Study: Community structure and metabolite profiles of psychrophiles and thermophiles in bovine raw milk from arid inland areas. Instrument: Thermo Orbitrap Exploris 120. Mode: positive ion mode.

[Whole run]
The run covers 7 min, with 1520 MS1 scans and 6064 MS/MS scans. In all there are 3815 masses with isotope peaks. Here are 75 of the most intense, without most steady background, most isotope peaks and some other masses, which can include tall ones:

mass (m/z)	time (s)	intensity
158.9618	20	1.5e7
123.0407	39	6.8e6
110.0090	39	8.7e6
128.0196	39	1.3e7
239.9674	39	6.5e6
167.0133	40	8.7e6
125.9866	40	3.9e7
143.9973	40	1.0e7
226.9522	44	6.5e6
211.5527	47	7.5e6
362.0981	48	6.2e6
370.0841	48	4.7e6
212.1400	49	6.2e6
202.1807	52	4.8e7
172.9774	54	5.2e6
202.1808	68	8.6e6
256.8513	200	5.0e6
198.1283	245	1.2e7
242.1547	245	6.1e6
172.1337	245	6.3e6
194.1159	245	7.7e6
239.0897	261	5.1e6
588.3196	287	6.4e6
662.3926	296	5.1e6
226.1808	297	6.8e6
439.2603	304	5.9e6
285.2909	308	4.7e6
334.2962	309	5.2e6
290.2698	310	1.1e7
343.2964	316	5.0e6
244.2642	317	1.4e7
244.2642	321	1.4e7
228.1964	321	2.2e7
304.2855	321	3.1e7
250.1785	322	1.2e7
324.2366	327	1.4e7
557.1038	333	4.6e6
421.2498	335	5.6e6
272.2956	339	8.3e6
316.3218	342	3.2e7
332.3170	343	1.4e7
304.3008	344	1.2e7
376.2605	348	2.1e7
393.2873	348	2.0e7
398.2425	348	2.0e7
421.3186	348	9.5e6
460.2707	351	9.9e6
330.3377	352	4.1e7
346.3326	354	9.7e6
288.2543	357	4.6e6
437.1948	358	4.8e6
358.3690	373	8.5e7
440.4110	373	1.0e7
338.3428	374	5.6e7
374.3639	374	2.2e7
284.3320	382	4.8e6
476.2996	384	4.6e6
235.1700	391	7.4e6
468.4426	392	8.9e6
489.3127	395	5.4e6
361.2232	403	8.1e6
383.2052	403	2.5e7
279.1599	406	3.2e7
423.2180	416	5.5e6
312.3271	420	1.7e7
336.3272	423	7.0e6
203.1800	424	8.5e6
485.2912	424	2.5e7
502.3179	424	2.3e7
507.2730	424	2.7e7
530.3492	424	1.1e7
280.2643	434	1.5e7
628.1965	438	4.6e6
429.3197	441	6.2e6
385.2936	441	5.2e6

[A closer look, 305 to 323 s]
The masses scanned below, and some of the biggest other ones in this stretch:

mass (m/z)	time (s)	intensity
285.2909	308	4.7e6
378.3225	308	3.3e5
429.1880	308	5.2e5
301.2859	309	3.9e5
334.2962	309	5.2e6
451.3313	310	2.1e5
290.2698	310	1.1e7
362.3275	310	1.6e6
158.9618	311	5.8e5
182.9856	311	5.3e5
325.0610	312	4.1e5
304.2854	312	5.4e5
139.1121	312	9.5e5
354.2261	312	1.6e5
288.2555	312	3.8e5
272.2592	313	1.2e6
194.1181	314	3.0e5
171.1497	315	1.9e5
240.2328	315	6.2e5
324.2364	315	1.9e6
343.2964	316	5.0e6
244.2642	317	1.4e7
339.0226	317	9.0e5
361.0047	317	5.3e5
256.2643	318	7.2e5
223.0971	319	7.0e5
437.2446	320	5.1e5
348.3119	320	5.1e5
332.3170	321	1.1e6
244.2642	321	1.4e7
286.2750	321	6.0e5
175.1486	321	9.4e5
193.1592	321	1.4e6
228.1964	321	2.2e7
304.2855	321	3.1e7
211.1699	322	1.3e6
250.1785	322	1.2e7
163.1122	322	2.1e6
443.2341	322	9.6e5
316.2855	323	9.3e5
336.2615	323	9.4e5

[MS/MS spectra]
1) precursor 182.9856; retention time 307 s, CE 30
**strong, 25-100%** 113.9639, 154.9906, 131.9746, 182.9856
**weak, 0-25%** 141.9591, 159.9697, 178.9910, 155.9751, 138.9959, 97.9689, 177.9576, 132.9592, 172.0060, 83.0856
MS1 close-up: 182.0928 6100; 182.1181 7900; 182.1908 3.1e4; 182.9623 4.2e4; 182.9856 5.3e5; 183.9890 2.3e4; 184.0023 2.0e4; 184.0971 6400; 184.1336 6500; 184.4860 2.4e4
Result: Reads as inorganic or metal-containing ion. Estimated probability 0.80.

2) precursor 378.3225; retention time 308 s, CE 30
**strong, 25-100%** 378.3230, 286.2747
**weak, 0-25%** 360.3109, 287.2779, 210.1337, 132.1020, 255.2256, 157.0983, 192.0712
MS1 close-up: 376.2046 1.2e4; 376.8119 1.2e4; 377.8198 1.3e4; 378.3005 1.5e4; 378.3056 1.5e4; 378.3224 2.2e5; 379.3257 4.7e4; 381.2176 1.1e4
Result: Ion formula C20H44NO5+; adduct and structure open. Estimated probability 0.97.
Ranked candidates for C20H44NO5 [M]+: 20% CCCCCCCCCCCC[N+](CCO)(CC(O)CO)CC(O)CO (in silico); 80% something else
Peaks: m/z 132.1020 C6H14NO2+; m/z 210.1337 C8H20NO5+; m/z 286.2747 C17H36NO2+ loss of C3H8O3; m/z 360.3109 C20H42NO4+ loss of H2O; m/z 378.3230 C20H44NO5+ precursor

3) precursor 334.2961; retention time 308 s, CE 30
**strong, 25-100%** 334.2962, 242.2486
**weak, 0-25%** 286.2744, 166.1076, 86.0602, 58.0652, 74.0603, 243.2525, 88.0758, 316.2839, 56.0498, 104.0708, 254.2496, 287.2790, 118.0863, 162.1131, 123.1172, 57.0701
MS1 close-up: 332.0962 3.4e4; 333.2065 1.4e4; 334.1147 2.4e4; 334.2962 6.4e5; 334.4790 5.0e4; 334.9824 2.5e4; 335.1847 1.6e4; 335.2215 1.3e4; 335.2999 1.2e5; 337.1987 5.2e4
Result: Ion formula C18H40NO4+; adduct and structure open. Estimated probability 0.99. Class: Organonitrogen compounds.
Peaks: m/z 56.0498 C3H6N+; m/z 58.0652 C3H8N+; m/z 74.0603 C3H8NO+; m/z 86.0602 C4H8NO+; m/z 88.0758 C4H10NO+; m/z 104.0708 C4H10NO2+; m/z 166.1076 C6H16NO4+; m/z 242.2486 C15H32NO+ loss of C3H8O3; m/z 286.2744 C17H36NO2+ loss of CH4O2; m/z 334.2962 C18H40NO4+ precursor

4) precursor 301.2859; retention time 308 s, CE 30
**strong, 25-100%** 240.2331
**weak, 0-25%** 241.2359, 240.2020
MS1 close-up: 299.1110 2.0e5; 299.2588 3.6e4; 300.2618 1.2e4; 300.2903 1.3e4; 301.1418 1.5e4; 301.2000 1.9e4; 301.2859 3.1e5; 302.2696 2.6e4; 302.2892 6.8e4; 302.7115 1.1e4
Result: Ion formula C17H37N2O2+; adduct and structure open. A better scan would help confirm this. Estimated probability 0.91.
Ranked candidates: 35% lauramidopropyl dimethylamine oxide, CCCCCCCCCCCC(=O)NCCC[N+](C)(C)[O-] as [M+H]+; 3% 3-(dodecanoylamino)propyl-hydroxy-dimethylazanium, CCCCCCCCCCCC(=O)NCCC[N+](C)(C)O as [M]+; 62% something else
Peaks: m/z 240.2331 C15H30NO+ loss of C2H7NO

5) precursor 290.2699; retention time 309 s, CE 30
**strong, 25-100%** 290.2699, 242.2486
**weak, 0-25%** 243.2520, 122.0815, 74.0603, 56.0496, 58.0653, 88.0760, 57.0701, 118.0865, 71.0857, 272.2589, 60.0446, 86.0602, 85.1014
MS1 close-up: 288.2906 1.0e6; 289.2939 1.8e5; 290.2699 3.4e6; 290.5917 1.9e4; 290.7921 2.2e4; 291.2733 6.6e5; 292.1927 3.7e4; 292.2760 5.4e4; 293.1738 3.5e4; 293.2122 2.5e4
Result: Ion formula C16H36NO3+; adduct and structure open. Estimated probability 0.99. Class: Organonitrogen compounds.
Peaks: m/z 56.0496 C3H6N+; m/z 57.0701 C4H9+; m/z 58.0653 C3H8N+; m/z 60.0446 C2H6NO+; m/z 71.0857 C5H11+; m/z 74.0603 C3H8NO+; m/z 86.0602 C4H8NO+; m/z 88.0760 C4H10NO+; m/z 118.0865 C5H12NO2+; m/z 122.0815 C4H12NO3+; m/z 242.2486 C15H32NO+ loss of CH4O2; m/z 272.2589 C16H34NO2+ loss of H2O; m/z 290.2699 C16H36NO3+ precursor

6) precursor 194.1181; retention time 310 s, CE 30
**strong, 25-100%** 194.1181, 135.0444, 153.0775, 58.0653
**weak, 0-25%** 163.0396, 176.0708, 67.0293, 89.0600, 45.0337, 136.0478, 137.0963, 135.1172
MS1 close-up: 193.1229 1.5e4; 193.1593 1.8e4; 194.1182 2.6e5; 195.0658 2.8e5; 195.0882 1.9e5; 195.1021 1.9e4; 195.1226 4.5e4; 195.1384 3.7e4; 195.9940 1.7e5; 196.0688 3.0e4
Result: Ion formula C11H16NO2+; adduct and structure open. Estimated probability 0.99.
Peaks: m/z 45.0337 C2H5O+; m/z 58.0653 C3H8N+; m/z 135.0444 C8H7O2+ loss of C3H9N; m/z 137.0963 C9H13O+ loss of C2H3NO; m/z 194.1181 C11H16NO2+ precursor

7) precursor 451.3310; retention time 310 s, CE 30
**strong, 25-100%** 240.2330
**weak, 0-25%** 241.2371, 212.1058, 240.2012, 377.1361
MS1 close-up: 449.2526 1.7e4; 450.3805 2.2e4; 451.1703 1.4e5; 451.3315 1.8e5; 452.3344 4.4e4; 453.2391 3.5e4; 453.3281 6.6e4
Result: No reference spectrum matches. Candidate ion formulas, none certain: C23H48ClN2O4+ 0.09.

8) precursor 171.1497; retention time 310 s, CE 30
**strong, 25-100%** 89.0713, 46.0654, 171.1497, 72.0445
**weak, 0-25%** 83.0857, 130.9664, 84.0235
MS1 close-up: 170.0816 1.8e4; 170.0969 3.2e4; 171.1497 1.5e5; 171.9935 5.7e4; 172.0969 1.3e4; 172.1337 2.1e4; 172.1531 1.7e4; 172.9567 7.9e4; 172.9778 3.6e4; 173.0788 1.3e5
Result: 3-Cyclohexyl-1,1-dimethylurea, CN(C)C(=O)NC1CCCCC1; C9H18N2O, [M+H]+. No standard was run. Estimated probability 0.90. Class: Organic carbonic acids and derivatives.
Ranked candidates for C9H18N2O [M+H]+: 90% 3-Cyclohexyl-1,1-dimethylurea, CN(C)C(=O)NC1CCCCC1; 10% something else
Peaks: m/z 46.0654 C2H8N+; m/z 72.0445 C3H6NO+ loss of C6H13N; m/z 83.0857 C6H11+ (*C1CCCCC1); m/z 89.0713 C3H9N2O+ loss of C6H10; m/z 171.1497 C9H19N2O+ precursor

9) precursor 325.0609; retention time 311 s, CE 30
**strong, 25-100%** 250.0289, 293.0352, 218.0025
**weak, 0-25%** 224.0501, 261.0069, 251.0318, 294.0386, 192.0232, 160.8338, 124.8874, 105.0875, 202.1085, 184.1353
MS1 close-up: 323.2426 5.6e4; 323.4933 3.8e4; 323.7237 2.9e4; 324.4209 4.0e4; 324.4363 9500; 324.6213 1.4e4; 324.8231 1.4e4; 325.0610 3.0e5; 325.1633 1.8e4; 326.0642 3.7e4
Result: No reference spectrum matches. Candidate ion formulas, none certain: C12H13N4O5S+ 0.54. The first would be C12H12N4O5S as [M+H]+. Under C12H13N4O5S+: fragment formulas: 293.0352 C11H9N4O4S+, 250.0289 C10H8N3O3S+, 224.0501 C9H10N3O2S+, 192.0232 C8H6N3OS+. Precursor loses CH4O to 293.0352, C2H5NO2 to 250.0289.

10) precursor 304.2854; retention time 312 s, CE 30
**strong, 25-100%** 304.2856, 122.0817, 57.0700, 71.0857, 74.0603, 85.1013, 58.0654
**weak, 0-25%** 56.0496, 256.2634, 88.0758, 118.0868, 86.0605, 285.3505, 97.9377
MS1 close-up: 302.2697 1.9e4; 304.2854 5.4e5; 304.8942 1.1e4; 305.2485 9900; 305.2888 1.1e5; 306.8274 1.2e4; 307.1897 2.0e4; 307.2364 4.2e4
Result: Ion formula C17H38NO3+; adduct and structure open. Estimated probability 0.97. Class: Organonitrogen compounds.
Peaks: m/z 56.0496 C3H6N+; m/z 57.0700 C4H9+; m/z 58.0654 C3H8N+; m/z 71.0857 C5H11+; m/z 74.0603 C3H8NO+; m/z 85.1013 C6H13+; m/z 86.0605 C4H8NO+; m/z 88.0758 C4H10NO+; m/z 118.0868 C5H12NO2+; m/z 122.0817 C4H12NO3+; m/z 256.2634 C16H34NO+ loss of CH4O2; m/z 304.2856 C17H38NO3+ precursor

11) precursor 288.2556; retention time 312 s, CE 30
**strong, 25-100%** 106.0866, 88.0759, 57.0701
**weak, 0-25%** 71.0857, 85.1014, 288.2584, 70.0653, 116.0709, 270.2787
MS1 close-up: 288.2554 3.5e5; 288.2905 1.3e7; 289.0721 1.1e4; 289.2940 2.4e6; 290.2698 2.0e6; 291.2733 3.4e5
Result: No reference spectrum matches. No formula scored well. Low-mass fragments fit 106.0866 C4H12NO2+, 88.0759 C4H10NO+, 85.1014 C6H13+, 71.0857 C5H11+, 70.0653 C4H8N+, 57.0701 C4H9+. The spectrum may be mixed.

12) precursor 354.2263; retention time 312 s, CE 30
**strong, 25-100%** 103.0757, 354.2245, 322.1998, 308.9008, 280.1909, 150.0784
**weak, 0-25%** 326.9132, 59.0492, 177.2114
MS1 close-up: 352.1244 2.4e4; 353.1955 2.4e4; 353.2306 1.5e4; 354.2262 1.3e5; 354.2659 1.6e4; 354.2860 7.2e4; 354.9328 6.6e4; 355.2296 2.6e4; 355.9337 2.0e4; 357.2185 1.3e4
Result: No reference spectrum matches. No formula scored well. Precursor loses CH4O to 322.1998. Low-mass fragments fit 103.0757 C5H11O2+, 59.0492 C3H7O+. The spectrum may be mixed.

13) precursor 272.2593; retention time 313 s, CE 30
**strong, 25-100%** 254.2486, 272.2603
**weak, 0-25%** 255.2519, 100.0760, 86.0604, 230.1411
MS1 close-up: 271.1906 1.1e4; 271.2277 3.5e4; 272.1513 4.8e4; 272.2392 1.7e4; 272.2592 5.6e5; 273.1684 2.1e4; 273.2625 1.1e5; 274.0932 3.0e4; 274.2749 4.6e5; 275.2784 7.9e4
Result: Ion C16H34NO2+, likely [M+H]+ of C16H33NO2; structure open. Estimated probability 0.81.
Ranked candidates for C16H33NO2 [M+H]+: 11% CCCCCCCCCCCCN1CCOC(O)C1 (in silico); 89% something else
Peaks: m/z 86.0604 C4H8NO+; m/z 100.0760 C5H10NO+; m/z 254.2486 C16H32NO+ loss of H2O; m/z 272.2603 C16H34NO2+ precursor

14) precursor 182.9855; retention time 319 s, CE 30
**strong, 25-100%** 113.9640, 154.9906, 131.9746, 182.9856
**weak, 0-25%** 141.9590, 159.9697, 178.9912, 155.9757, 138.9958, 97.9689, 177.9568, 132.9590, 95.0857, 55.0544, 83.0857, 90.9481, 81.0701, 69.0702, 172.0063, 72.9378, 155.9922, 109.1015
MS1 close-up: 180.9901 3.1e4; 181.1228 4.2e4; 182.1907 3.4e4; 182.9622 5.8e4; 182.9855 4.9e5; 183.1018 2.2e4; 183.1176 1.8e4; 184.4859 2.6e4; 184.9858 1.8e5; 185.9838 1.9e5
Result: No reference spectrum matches. No formula scored well. Precursor loses CO to 154.9906, CO2 to 138.9958.

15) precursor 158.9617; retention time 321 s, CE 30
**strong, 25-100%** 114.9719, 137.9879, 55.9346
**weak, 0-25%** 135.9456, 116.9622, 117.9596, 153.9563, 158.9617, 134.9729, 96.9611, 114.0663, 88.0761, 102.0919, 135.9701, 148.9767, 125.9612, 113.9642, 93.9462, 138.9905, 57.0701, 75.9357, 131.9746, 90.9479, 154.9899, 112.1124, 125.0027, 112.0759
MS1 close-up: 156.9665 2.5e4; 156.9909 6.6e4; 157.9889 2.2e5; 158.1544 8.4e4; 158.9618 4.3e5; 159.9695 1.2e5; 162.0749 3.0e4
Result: Reads as salt cluster ion. Estimated probability 0.80.

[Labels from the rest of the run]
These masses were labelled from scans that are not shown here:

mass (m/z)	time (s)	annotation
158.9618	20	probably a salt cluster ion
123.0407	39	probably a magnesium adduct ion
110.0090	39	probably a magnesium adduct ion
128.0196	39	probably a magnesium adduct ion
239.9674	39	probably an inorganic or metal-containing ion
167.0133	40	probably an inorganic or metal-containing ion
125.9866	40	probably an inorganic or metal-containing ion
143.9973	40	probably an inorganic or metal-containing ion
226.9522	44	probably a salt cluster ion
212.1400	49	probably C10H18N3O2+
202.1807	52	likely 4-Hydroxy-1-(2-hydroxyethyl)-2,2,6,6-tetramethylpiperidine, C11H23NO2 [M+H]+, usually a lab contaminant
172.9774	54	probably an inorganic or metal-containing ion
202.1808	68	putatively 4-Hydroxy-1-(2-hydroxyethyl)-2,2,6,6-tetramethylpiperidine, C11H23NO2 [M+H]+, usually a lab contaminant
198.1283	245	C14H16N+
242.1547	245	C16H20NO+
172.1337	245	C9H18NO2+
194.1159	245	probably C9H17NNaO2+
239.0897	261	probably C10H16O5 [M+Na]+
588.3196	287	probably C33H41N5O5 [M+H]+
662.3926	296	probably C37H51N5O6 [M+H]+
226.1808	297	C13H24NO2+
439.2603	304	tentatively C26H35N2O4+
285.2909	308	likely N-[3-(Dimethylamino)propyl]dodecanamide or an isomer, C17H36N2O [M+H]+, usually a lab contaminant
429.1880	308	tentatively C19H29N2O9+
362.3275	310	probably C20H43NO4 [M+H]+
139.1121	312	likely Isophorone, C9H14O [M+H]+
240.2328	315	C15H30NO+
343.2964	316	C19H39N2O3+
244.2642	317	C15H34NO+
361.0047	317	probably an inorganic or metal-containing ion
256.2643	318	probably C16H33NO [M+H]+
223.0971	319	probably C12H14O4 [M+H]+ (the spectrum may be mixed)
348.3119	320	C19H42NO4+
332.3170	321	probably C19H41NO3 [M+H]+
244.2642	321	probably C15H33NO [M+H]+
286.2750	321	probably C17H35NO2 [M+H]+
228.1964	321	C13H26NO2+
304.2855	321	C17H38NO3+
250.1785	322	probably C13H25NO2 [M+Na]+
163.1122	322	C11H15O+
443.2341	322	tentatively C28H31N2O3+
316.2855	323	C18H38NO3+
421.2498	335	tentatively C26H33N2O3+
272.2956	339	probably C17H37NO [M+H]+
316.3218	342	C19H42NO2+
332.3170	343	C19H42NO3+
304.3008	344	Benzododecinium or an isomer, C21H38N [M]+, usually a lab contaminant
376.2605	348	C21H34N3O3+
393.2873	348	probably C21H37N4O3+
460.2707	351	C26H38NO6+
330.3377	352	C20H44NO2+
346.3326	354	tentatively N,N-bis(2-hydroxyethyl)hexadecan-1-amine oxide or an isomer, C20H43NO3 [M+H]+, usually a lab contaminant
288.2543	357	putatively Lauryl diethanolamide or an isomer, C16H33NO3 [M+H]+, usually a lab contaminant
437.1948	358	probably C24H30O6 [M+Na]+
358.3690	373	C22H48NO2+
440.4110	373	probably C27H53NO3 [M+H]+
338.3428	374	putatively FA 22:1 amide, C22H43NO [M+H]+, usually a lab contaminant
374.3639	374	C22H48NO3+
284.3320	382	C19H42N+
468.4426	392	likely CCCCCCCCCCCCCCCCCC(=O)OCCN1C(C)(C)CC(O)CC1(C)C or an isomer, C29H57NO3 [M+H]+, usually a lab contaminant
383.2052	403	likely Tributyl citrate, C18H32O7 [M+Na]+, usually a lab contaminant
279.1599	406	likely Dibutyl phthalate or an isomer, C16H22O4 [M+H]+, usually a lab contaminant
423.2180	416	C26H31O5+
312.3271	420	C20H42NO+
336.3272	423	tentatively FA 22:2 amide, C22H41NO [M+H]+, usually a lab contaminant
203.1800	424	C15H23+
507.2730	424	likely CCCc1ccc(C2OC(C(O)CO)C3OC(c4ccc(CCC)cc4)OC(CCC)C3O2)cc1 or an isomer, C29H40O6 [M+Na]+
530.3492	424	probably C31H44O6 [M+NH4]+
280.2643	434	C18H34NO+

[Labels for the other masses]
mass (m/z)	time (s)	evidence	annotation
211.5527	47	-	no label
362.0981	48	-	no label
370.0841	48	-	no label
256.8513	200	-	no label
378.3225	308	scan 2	C20H44NO5+
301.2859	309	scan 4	probably C17H37N2O2+
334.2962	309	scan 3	C18H40NO4+
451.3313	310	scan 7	no label
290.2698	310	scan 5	C16H36NO3+
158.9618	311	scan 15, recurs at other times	probably a salt cluster ion (perhaps background, or a peak's tail)
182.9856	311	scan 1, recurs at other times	probably an inorganic or metal-containing ion (perhaps background, or a peak's tail)
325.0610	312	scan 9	no label
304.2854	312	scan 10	C17H38NO3+
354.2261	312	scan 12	no label
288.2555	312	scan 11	no label
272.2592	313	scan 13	probably C16H33NO2 [M+H]+
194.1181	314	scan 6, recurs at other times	C11H16NO2+ (perhaps background, or a peak's tail)
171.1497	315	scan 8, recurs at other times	3-Cyclohexyl-1,1-dimethylurea, C9H18N2O [M+H]+ (perhaps background, or a peak's tail)
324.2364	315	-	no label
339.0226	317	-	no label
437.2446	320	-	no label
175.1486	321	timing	probably [M+H-2H2O]+ of the molecule that gives 228.1964 (C13H22O2)
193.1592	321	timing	probably [M+H-H2O]+ of the molecule that gives 228.1964 (C13H22O2)
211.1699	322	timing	probably [M+H]+ of the molecule that gives 228.1964 (C13H22O2)
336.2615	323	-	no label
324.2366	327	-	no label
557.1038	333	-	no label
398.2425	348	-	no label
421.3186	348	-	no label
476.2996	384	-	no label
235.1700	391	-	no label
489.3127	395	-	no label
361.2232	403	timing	probably [M+H]+ of the molecule that gives 383.2052 (likely Tributyl citrate), usually a lab contaminant
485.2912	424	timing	probably [M+H]+ of the molecule that gives 507.2730 (C29H40O6)
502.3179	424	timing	probably [M+NH4]+ of the molecule that gives 507.2730 (C29H40O6)
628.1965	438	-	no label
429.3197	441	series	likely a PEG-type polymer or detergent, one of a series with steps of C2H4O
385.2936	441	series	likely a PEG-type polymer or detergent, one of a series with steps of C2H4O

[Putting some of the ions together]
- At 321 s, 4 masses probably come from one molecule, C13H22O2: 228.1964 [M+NH4]+, 211.1699 [M+H]+, 193.1592 [M+H-H2O]+ and 175.1486 [M+H-2H2O]+.
- At 403 s, 2 masses probably come from one molecule, likely Tributyl citrate (C18H32O7), usually a lab contaminant: 383.2052 [M+Na]+ and 361.2232 [M+H]+.
- At 424 s, 3 masses probably come from one molecule, likely CCCc1ccc(C2OC(C(O)CO)C3OC(c4ccc(CCC)cc4)OC(CCC)C3O2)cc1 or an isomer (C29H40O6): 507.2730 [M+Na]+, 485.2912 [M+H]+ and 502.3179 [M+NH4]+.